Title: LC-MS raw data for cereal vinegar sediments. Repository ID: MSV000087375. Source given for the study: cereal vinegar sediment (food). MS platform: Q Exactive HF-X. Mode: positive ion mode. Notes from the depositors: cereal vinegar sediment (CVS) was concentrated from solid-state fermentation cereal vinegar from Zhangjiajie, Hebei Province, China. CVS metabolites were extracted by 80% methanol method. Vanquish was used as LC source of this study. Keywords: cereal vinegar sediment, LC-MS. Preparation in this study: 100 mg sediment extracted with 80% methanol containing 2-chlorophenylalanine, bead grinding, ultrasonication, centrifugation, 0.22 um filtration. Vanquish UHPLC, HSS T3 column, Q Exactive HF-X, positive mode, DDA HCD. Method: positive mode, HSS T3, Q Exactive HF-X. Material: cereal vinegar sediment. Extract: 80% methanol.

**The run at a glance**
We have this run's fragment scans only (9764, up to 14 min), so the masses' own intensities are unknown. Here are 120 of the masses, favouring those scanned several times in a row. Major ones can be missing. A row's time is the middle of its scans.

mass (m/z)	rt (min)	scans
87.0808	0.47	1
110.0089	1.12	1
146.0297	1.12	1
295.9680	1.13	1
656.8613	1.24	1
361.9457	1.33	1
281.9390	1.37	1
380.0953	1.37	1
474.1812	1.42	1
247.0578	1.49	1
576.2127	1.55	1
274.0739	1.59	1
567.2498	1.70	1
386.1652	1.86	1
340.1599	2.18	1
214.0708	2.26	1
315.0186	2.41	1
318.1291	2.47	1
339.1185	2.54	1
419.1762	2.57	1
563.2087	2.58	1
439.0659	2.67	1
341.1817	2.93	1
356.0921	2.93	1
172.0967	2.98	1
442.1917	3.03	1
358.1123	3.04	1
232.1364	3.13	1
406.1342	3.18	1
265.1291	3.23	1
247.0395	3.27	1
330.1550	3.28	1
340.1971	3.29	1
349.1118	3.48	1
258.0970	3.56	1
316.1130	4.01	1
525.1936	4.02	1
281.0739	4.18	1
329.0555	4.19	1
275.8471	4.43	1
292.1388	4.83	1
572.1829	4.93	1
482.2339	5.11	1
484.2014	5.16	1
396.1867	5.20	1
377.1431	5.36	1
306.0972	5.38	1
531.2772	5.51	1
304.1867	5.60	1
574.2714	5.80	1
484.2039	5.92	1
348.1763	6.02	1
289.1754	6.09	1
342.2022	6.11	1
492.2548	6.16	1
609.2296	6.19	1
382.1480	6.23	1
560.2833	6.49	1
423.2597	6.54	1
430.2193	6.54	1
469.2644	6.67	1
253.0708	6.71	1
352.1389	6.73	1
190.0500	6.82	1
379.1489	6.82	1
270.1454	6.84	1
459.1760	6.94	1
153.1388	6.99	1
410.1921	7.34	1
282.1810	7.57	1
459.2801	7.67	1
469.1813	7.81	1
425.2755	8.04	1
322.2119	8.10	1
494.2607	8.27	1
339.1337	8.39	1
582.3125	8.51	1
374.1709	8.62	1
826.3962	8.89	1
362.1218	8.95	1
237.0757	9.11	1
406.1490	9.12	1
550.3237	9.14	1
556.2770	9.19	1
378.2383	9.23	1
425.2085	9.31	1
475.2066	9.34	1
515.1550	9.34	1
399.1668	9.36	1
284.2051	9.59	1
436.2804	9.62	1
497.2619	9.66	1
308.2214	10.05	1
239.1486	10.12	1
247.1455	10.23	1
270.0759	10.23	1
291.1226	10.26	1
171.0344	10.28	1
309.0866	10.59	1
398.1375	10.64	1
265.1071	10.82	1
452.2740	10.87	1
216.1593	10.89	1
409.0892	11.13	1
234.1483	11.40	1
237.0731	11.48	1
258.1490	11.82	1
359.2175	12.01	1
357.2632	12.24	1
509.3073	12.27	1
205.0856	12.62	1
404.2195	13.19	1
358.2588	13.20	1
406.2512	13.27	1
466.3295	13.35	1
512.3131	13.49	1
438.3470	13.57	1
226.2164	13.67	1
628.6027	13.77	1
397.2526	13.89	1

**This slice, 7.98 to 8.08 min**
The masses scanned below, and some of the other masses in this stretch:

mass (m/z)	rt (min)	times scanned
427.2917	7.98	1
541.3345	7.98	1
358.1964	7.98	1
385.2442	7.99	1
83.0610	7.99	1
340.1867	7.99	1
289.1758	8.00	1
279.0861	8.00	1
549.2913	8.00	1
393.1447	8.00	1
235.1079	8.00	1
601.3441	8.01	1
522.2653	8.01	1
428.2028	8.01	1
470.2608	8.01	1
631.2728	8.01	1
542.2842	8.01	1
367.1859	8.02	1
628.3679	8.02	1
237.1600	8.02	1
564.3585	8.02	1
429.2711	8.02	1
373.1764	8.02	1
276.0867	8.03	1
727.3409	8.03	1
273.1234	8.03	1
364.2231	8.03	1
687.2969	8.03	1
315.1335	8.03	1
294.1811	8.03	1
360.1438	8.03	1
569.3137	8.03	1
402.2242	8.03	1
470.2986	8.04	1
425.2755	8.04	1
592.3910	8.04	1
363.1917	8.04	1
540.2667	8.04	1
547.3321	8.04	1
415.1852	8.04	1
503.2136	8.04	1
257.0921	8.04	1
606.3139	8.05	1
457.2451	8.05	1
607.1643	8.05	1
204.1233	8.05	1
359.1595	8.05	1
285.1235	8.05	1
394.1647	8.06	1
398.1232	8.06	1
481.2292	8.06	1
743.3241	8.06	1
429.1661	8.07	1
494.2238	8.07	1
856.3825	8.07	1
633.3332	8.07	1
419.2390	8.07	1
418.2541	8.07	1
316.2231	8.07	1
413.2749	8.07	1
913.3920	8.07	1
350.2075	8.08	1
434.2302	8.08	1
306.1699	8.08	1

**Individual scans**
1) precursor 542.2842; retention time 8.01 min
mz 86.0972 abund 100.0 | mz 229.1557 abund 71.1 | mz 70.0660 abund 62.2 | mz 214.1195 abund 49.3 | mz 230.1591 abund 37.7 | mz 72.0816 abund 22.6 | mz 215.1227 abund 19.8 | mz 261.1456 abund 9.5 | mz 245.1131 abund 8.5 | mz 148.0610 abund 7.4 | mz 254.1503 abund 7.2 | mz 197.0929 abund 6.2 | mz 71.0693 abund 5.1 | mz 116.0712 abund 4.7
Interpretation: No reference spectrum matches. Formula: undetermined. Small ions: 148.0610 C5H10NO4+, 86.0972 C5H12N+, 72.0816 C4H10N+, 70.0660 C4H8N+. Commonly read as 86.0972 (leucine or isoleucine immonium), 70.0660 (proline immonium), though other structures fit.

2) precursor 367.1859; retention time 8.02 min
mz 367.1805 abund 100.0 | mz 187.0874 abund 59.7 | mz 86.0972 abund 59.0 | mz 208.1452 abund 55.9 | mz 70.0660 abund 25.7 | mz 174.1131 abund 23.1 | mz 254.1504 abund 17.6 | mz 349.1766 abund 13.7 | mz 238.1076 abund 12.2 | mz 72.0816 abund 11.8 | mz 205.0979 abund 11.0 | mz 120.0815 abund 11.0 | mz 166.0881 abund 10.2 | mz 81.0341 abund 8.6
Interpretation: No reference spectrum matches. Formula: undetermined. Mass differences fit H2O to 349.1766. Small ions: 174.1131 C8H16NO3+, 120.0815 C8H10N+, 86.0972 C5H12N+, 81.0341 C5H5O+, 72.0816 C4H10N+, 70.0660 C4H8N+. Commonly read as 120.0815 (phenylalanine immonium), 86.0972 (leucine or isoleucine immonium), 70.0660 (proline immonium), though other structures fit.

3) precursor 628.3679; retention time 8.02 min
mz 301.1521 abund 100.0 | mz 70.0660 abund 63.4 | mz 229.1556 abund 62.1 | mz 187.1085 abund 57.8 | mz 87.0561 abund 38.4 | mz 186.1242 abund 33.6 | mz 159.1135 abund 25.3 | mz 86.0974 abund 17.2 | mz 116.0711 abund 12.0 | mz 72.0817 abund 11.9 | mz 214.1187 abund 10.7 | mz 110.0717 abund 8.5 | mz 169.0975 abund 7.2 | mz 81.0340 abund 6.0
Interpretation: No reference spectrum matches. Formula: undetermined. Small ions: 169.0975 C8H13N2O2+, 159.1135 C7H15N2O2+, 116.0711 C5H10NO2+, 110.0717 C5H8N3+, 87.0561 C3H7N2O+, 86.0974 C5H12N+, 81.0340 C5H5O+, 72.0817 C4H10N+, 70.0660 C4H8N+. Commonly read as 86.0974 (leucine or isoleucine immonium), 70.0660 (proline immonium), though other structures fit.

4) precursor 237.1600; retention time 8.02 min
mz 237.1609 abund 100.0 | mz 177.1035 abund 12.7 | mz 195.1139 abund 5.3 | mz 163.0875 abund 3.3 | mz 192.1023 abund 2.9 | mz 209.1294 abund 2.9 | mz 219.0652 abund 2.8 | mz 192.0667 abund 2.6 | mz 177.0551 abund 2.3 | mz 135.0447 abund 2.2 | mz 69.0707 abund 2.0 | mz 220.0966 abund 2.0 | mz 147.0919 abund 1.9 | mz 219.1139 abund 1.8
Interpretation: Best ion formula, uncertain: C13H21N2O2+.
Fragment ions: 237.1609 precursor | 209.1294 C11H17N2O2+ (loss of C2H4) | 195.1139 C10H15N2O2+ (loss of C3H6) | 192.1023 C11H14NO2+ (loss of C2H7N) | 177.1035 C10H13N2O+ (loss of C3H8O) | 163.0875 C9H11N2O+ (loss of C4H10O) | 147.0919 C9H11N2+ (loss of C4H10O2) | 135.0447 C8H7O2+ | 69.0707 C5H9+

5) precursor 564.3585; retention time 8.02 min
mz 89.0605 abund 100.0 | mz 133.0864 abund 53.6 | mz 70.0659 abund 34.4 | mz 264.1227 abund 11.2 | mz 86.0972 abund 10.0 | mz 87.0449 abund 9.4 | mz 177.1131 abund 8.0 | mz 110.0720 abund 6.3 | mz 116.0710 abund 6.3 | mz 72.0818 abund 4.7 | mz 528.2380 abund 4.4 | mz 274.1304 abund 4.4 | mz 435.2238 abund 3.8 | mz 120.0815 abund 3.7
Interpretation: The ion is C24H54NO13+. Class: Organooxygen compounds.
Fragment ions: 274.1304 C12H20NO6+ | 177.1131 C8H17O4+ | 133.0864 C6H13O3+ | 89.0605 C4H9O2+ | 87.0449 C4H7O2+

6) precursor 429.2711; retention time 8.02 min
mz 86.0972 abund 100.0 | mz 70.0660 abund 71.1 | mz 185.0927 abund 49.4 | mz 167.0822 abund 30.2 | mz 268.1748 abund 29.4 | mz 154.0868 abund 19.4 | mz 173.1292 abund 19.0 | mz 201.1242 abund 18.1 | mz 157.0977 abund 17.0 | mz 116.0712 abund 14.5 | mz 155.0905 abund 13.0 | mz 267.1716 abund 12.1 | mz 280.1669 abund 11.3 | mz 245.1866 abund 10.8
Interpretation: Likely formula C20H36N4O6 ([M+H]+, ion C20H37N4O6+).
Fragment ions: 280.1669 C14H22N3O3+ | 267.1716 C14H23N2O3+ | 245.1866 C12H25N2O3+ | 201.1242 C9H17N2O3+ | 185.0927 C8H13N2O3+ | 173.1292 C8H17N2O2+ | 167.0822 C8H11N2O2+ | 157.0977 C7H13N2O2+ | 154.0868 C8H12NO2+ | 116.0712 C5H10NO2+ | 86.0972 C5H12N+ | 70.0660 C4H8N+

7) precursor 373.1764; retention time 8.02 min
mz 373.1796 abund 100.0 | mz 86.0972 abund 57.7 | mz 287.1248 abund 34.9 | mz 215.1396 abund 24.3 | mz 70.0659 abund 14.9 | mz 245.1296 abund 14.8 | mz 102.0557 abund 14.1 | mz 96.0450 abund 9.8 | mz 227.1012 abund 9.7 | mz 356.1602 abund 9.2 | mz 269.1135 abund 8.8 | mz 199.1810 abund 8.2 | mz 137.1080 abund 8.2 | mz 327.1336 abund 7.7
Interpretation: Best ion formula, uncertain: C20H25N2O5+. This scan alone may not settle the call.
Fragment ions: 373.1796 precursor | 269.1135 C12H17N2O5+ | 245.1296 C14H17N2O2+ | 215.1396 C10H19N2O3+ | 137.1080 C8H13N2+ | 102.0557 C4H8NO2+ | 96.0450 C5H6NO+ | 86.0972 C5H12N+ | 70.0659 C4H8N+

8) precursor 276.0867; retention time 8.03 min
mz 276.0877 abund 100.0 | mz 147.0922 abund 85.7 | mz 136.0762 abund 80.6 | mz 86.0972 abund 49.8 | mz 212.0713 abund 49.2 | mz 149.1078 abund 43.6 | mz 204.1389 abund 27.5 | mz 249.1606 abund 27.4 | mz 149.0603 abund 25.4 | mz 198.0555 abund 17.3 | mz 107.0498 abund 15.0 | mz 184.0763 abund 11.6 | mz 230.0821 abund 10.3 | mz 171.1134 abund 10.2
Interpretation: Best ion formula, uncertain: C14H14NO5+.

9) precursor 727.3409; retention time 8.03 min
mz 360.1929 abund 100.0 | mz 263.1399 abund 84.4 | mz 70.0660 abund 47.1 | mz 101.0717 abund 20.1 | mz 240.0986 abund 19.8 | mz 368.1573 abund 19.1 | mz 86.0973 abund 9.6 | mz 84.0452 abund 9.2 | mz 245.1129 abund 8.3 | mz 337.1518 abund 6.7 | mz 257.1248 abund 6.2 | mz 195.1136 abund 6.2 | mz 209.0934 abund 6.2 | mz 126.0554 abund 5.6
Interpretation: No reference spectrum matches. Formula: undetermined. Small ions: 126.0554 C6H8NO2+, 101.0717 C4H9N2O+, 86.0973 C5H12N+, 84.0452 C4H6NO+, 70.0660 C4H8N+. Commonly read as 70.0660 (proline immonium), though other structures fit.

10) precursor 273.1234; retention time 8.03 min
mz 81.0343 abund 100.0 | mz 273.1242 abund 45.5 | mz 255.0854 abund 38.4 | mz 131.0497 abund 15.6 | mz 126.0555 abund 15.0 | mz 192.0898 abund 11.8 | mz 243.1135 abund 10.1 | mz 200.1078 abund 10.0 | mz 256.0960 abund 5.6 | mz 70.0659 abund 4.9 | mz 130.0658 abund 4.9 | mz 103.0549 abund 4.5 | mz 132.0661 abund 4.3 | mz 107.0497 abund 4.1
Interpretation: The ion is C15H17N2O3+.
Fragment ions: 273.1242 precursor | 243.1135 C14H15N2O2+ (loss of CH2O) | 200.1078 C13H14NO+ (loss of C2H3NO2) | 192.0898 C10H12N2O2+• | 132.0661 C5H10NO3+ | 131.0497 C9H7O+ | 130.0658 C9H8N+ | 126.0555 C6H8NO2+ | 107.0497 C7H7O+ | 103.0549 C8H7+ | 81.0343 C5H5O+ | 70.0659 C4H8N+

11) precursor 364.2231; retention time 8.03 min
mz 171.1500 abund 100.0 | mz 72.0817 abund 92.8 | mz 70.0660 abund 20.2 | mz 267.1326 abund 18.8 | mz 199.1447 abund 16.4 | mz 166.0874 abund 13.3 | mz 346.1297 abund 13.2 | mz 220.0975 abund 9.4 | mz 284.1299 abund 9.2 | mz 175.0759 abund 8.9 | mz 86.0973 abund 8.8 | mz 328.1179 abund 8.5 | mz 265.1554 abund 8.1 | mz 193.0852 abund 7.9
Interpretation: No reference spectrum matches. Ranked ion formulas (unconfirmed): C19H30N3O4+ 0.48. Small ions: 171.1500 C9H19N2O+, 166.0874 C9H12NO2+, 86.0973 C5H12N+, 72.0817 C4H10N+, 70.0660 C4H8N+. Commonly read as 70.0660 (proline immonium), though other structures fit.

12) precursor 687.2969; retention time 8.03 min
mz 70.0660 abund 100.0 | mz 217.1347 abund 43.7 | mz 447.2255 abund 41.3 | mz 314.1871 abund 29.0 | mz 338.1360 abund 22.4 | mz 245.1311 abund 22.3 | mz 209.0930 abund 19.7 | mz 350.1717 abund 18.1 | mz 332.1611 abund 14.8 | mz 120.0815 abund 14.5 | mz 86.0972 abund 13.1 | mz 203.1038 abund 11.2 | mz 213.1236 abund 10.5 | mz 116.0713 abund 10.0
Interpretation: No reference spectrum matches. Formula: undetermined. Small ions: 120.0815 C8H10N+, 116.0713 C5H10NO2+, 86.0972 C5H12N+, 70.0660 C4H8N+. Commonly read as 70.0660 (proline immonium), though other structures fit.

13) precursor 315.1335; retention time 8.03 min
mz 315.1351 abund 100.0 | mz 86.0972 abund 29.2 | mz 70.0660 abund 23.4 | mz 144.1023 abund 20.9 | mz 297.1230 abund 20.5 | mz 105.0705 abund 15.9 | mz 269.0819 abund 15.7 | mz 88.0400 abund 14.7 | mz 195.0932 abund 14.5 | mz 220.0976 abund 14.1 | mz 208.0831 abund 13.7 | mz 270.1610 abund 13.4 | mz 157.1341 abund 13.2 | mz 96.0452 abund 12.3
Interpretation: Best ion formula, uncertain: C17H19N2O4+.
Fragment ions: 315.1351 precursor | 269.0819 C16H13O4+ (loss of CH6N2) | 220.0976 C12H14NO3+ (loss of C5H5NO) | 195.0932 C13H11N2+ | 144.1023 C7H14NO2+ | 105.0705 C8H9+ | 96.0452 C5H6NO+ | 88.0400 C3H6NO2+ | 86.0972 C5H12N+ | 70.0660 C4H8N+

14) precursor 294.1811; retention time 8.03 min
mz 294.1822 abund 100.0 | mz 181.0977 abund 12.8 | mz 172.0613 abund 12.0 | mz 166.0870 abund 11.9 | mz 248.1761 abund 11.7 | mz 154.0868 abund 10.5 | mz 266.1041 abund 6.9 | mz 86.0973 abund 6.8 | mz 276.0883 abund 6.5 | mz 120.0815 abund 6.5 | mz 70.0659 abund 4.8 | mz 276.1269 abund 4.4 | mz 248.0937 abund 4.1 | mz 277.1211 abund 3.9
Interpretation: Best ion formula, uncertain: C15H24N3O3+.
Fragment ions: 294.1822 precursor | 248.1761 C14H22N3O+ (loss of CH2O2) | 181.0977 C9H13N2O2+ | 166.0870 C9H12NO2+ | 154.0868 C8H12NO2+ | 120.0815 C8H10N+ | 86.0973 C5H12N+ | 70.0659 C4H8N+

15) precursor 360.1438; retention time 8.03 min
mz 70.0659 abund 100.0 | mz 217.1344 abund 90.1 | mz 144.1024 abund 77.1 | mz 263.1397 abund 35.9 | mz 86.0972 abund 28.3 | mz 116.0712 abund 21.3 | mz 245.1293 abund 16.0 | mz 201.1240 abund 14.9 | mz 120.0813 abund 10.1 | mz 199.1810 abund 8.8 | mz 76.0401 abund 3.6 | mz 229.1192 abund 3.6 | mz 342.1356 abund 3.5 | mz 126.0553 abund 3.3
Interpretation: Best ion formula, uncertain: C19H22NO6+.
Fragment ions: 144.1024 C7H14NO2+ | 120.0813 C8H10N+ | 116.0712 C5H10NO2+ | 86.0972 C5H12N+ | 70.0659 C4H8N+

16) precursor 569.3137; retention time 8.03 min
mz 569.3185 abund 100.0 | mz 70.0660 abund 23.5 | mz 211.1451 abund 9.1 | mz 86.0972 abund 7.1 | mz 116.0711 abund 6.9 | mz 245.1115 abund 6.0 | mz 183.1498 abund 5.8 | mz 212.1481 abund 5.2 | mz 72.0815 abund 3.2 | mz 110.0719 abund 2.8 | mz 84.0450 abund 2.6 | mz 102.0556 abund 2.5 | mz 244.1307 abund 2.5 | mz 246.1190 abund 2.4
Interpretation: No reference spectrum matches. Formula: undetermined. Small ions: 116.0711 C5H10NO2+, 110.0719 C5H8N3+, 102.0556 C4H8NO2+, 86.0972 C5H12N+, 84.0450 C4H6NO+, 72.0815 C4H10N+, 70.0660 C4H8N+. Commonly read as 86.0972 (leucine or isoleucine immonium), 70.0660 (proline immonium), though other structures fit.

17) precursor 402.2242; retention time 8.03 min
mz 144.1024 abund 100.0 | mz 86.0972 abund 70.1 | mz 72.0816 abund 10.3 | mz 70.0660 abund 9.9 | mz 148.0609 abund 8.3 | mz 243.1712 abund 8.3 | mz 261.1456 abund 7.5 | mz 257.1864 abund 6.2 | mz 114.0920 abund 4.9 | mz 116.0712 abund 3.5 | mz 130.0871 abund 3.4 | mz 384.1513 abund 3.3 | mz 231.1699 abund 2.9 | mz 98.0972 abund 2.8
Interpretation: Likely formula C18H31N3O7 ([M+H]+, ion C18H32N3O7+).
Fragment ions: 261.1456 C11H21N2O5+ | 257.1864 C13H25N2O3+ | 243.1712 C12H23N2O3+ | 148.0609 C5H10NO4+ | 144.1024 C7H14NO2+ | 114.0920 C6H12NO+ | 86.0972 C5H12N+ | 72.0816 C4H10N+ | 70.0660 C4H8N+

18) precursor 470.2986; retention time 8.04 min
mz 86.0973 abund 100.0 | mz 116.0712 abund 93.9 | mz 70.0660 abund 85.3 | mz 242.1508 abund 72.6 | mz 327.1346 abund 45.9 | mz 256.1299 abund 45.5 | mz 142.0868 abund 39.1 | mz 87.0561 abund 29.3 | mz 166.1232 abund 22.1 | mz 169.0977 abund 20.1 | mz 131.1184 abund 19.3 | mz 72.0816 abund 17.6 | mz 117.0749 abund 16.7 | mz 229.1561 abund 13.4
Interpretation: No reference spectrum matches. Formula: undetermined. Small ions: 169.0977 C8H13N2O2+, 166.1232 C10H16NO+, 142.0868 C7H12NO2+, 131.1184 C6H15N2O+, 116.0712 C5H10NO2+, 87.0561 C3H7N2O+, 86.0973 C5H12N+, 72.0816 C4H10N+, 70.0660 C4H8N+. Commonly read as 86.0973 (leucine or isoleucine immonium), 70.0660 (proline immonium), though other structures fit.

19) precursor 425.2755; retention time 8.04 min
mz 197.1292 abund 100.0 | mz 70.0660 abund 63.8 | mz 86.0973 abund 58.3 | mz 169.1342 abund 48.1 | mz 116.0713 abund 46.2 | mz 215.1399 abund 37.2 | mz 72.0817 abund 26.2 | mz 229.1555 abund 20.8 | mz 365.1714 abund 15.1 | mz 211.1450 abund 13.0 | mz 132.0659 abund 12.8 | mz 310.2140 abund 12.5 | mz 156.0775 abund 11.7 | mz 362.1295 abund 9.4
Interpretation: Likely formula C21H36N4O5 ([M+H]+, ion C21H37N4O5+).
Fragment ions: 310.2140 C16H28N3O3+ | 229.1555 C11H21N2O3+ | 215.1399 C10H19N2O3+ | 211.1450 C11H19N2O2+ | 197.1292 C10H17N2O2+ | 169.1342 C9H17N2O+ | 156.0775 C6H10N3O2+ | 132.0659 C5H10NO3+ | 116.0713 C5H10NO2+ | 86.0973 C5H12N+ | 72.0817 C4H10N+ | 70.0660 C4H8N+

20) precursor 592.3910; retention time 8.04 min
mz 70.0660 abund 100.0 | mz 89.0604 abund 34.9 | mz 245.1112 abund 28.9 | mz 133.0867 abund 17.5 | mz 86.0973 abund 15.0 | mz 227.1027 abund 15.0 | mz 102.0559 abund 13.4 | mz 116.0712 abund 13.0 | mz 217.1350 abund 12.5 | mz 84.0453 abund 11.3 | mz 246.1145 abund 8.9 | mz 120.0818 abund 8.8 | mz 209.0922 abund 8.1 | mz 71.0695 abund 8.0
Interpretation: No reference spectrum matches. Formula: undetermined. Small ions: 133.0867 C6H13O3+, 120.0818 C8H10N+, 116.0712 C5H10NO2+, 102.0559 C4H8NO2+, 89.0604 C4H9O2+, 86.0973 C5H12N+, 84.0453 C4H6NO+, 70.0660 C4H8N+. Commonly read as 133.0867 (polyethylene glycol unit), 89.0604 (polyethylene glycol unit), 70.0660 (proline immonium), though other structures fit.

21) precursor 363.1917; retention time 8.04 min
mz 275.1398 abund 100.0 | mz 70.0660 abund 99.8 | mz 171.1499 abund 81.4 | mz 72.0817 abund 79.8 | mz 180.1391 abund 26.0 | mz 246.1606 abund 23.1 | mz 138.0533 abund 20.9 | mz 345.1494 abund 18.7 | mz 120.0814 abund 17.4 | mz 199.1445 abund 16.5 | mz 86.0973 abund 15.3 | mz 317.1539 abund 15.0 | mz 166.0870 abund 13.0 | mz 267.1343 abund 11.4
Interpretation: Best ion formula, uncertain: C19H27N2O5+.
Fragment ions: 275.1398 C15H19N2O3+ (loss of C4H8O2) | 267.1343 C13H19N2O4+ (loss of C6H8O) | 199.1445 C10H19N2O2+ | 180.1391 C11H18NO+ | 171.1499 C9H19N2O+ | 166.0870 C9H12NO2+ | 120.0814 C8H10N+ | 86.0973 C5H12N+ | 72.0817 C4H10N+ | 70.0660 C4H8N+

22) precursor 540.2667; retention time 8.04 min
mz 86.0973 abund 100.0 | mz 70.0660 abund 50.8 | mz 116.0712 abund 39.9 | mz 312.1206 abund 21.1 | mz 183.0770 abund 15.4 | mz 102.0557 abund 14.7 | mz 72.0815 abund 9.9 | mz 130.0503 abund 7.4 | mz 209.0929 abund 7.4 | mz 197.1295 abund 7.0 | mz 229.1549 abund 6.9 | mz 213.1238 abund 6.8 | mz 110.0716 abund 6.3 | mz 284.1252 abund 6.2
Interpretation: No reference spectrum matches. Formula: undetermined. Small ions: 130.0503 C5H8NO3+, 116.0712 C5H10NO2+, 110.0716 C5H8N3+, 102.0557 C4H8NO2+, 86.0973 C5H12N+, 72.0815 C4H10N+, 70.0660 C4H8N+. Commonly read as 86.0973 (leucine or isoleucine immonium), 70.0660 (proline immonium), though other structures fit.

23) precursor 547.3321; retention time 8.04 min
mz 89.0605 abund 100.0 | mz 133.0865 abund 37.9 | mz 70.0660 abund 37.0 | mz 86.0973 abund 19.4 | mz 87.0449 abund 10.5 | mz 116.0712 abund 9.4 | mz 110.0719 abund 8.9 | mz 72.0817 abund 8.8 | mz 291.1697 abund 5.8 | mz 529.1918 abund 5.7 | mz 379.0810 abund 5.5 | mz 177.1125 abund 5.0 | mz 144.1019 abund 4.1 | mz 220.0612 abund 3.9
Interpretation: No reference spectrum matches. Formula: undetermined. Small ions: 133.0865 C6H13O3+, 116.0712 C5H10NO2+, 110.0719 C5H8N3+, 89.0605 C4H9O2+, 87.0449 C4H7O2+, 86.0973 C5H12N+, 72.0817 C4H10N+, 70.0660 C4H8N+. Commonly read as 133.0865 (polyethylene glycol unit), 89.0605 (polyethylene glycol unit), 86.0973 (leucine or isoleucine immonium), though other structures fit.

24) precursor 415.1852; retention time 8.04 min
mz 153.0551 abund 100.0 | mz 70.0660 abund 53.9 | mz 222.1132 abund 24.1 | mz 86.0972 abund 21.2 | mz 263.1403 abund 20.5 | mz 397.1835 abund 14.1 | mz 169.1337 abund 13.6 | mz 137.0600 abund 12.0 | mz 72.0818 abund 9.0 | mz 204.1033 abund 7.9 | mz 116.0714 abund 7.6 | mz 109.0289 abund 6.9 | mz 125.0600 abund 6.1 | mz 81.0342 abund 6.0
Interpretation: Likely formula C22H26N2O6 ([M+H]+, ion C22H27N2O6+).
Fragment ions: 263.1403 C14H19N2O3+ | 222.1132 C12H16NO3+ | 204.1033 C12H14NO2+ | 169.1337 C9H17N2O+ | 153.0551 C8H9O3+ | 137.0600 C8H9O2+ | 125.0600 C7H9O2+ | 116.0714 C5H10NO2+ | 109.0289 C6H5O2+ | 86.0972 C5H12N+ | 81.0342 C5H5O+ | 72.0818 C4H10N+ | 70.0660 C4H8N+

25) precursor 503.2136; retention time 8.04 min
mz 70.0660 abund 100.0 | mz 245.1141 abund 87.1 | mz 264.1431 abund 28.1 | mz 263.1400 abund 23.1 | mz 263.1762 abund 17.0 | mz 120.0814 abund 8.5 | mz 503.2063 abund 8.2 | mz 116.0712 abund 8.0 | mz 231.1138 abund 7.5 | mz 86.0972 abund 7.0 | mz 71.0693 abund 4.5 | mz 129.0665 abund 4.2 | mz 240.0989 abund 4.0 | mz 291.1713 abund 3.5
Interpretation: Likely formula C24H30N4O8 ([M+H]+, ion C24H31N4O8+).
Fragment ions: 263.1762 C15H23N2O2+ | 263.1400 C14H19N2O3+ | 245.1141 C10H17N2O5+ | 231.1138 C13H15N2O2+ | 129.0665 C5H9N2O2+ | 120.0814 C8H10N+ | 116.0712 C5H10NO2+ | 86.0972 C5H12N+ | 70.0660 C4H8N+

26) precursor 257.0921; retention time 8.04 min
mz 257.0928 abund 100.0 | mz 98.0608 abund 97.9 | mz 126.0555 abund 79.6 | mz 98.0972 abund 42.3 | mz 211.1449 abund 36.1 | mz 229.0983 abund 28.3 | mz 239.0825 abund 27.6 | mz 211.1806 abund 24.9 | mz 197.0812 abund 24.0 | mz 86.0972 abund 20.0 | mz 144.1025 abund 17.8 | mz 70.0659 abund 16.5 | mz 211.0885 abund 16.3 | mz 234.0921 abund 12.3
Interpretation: The ion is C14H13N2O3+.
Fragment ions: 257.0928 precursor | 239.0825 C14H11N2O2+ (loss of H2O) | 229.0983 C13H13N2O2+ (loss of CO) | 211.0885 C13H11N2O+ (loss of CH2O2) | 126.0555 C6H8NO2+ | 98.0608 C5H8NO+ | 70.0659 C4H8N+

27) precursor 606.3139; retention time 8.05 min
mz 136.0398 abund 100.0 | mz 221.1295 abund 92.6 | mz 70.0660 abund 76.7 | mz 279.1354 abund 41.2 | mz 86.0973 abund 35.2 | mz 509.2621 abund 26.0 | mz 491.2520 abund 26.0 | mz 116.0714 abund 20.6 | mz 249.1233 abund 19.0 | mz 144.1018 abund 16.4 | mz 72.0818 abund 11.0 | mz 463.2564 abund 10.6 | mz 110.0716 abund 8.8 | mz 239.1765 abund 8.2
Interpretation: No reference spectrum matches. Formula: undetermined. Small ions: 116.0714 C5H10NO2+, 110.0716 C5H8N3+, 86.0973 C5H12N+, 70.0660 C4H8N+. Commonly read as 86.0973 (leucine or isoleucine immonium), 70.0660 (proline immonium), though other structures fit.

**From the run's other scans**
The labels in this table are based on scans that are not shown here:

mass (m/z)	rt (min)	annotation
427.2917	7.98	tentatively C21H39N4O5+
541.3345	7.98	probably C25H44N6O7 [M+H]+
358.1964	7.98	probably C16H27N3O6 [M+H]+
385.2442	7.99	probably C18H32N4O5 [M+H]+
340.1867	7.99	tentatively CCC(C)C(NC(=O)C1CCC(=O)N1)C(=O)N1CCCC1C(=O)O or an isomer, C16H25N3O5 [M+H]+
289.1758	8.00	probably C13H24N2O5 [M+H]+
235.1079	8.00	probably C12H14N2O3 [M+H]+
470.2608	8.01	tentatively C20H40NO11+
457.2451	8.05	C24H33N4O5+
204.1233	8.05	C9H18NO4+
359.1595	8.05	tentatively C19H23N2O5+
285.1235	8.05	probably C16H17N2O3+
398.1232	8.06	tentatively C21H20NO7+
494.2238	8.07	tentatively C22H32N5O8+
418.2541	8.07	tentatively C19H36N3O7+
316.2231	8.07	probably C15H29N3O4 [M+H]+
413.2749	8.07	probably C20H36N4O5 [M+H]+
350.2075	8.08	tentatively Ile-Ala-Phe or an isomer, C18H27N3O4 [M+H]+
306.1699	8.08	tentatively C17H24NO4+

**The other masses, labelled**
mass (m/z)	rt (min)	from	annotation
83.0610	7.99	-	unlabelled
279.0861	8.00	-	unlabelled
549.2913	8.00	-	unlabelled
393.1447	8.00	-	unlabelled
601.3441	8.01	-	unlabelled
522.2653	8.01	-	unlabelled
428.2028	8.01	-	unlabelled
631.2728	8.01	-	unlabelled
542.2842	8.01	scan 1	unlabelled
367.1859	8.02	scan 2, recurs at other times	unlabelled (perhaps background, or a peak's tail)
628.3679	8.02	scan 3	unlabelled
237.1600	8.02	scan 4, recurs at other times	tentatively C13H21N2O2+ (perhaps background, or a peak's tail)
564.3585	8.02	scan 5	C24H54NO13+
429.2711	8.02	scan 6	probably C20H36N4O6 [M+H]+
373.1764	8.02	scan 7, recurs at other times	tentatively C20H25N2O5+ (perhaps background, or a peak's tail)
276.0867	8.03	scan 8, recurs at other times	tentatively C14H14NO5+ (perhaps background, or a peak's tail)
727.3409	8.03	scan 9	unlabelled
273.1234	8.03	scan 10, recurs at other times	C15H17N2O3+ (perhaps background, or a peak's tail)
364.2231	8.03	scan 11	unlabelled
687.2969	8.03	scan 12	unlabelled
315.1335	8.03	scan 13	tentatively C17H19N2O4+
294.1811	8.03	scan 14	tentatively C15H24N3O3+
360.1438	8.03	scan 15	tentatively C19H22NO6+
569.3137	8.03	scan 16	unlabelled
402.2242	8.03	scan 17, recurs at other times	probably C18H31N3O7 [M+H]+ (perhaps background, or a peak's tail)
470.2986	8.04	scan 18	unlabelled
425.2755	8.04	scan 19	probably C21H36N4O5 [M+H]+
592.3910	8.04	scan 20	unlabelled
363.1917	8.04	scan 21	tentatively C19H27N2O5+
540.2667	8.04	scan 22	unlabelled
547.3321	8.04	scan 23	unlabelled
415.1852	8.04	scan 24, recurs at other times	probably C22H26N2O6 [M+H]+ (perhaps background, or a peak's tail)
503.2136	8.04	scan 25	probably C24H30N4O8 [M+H]+
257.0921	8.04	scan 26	C14H13N2O3+
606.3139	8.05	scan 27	unlabelled
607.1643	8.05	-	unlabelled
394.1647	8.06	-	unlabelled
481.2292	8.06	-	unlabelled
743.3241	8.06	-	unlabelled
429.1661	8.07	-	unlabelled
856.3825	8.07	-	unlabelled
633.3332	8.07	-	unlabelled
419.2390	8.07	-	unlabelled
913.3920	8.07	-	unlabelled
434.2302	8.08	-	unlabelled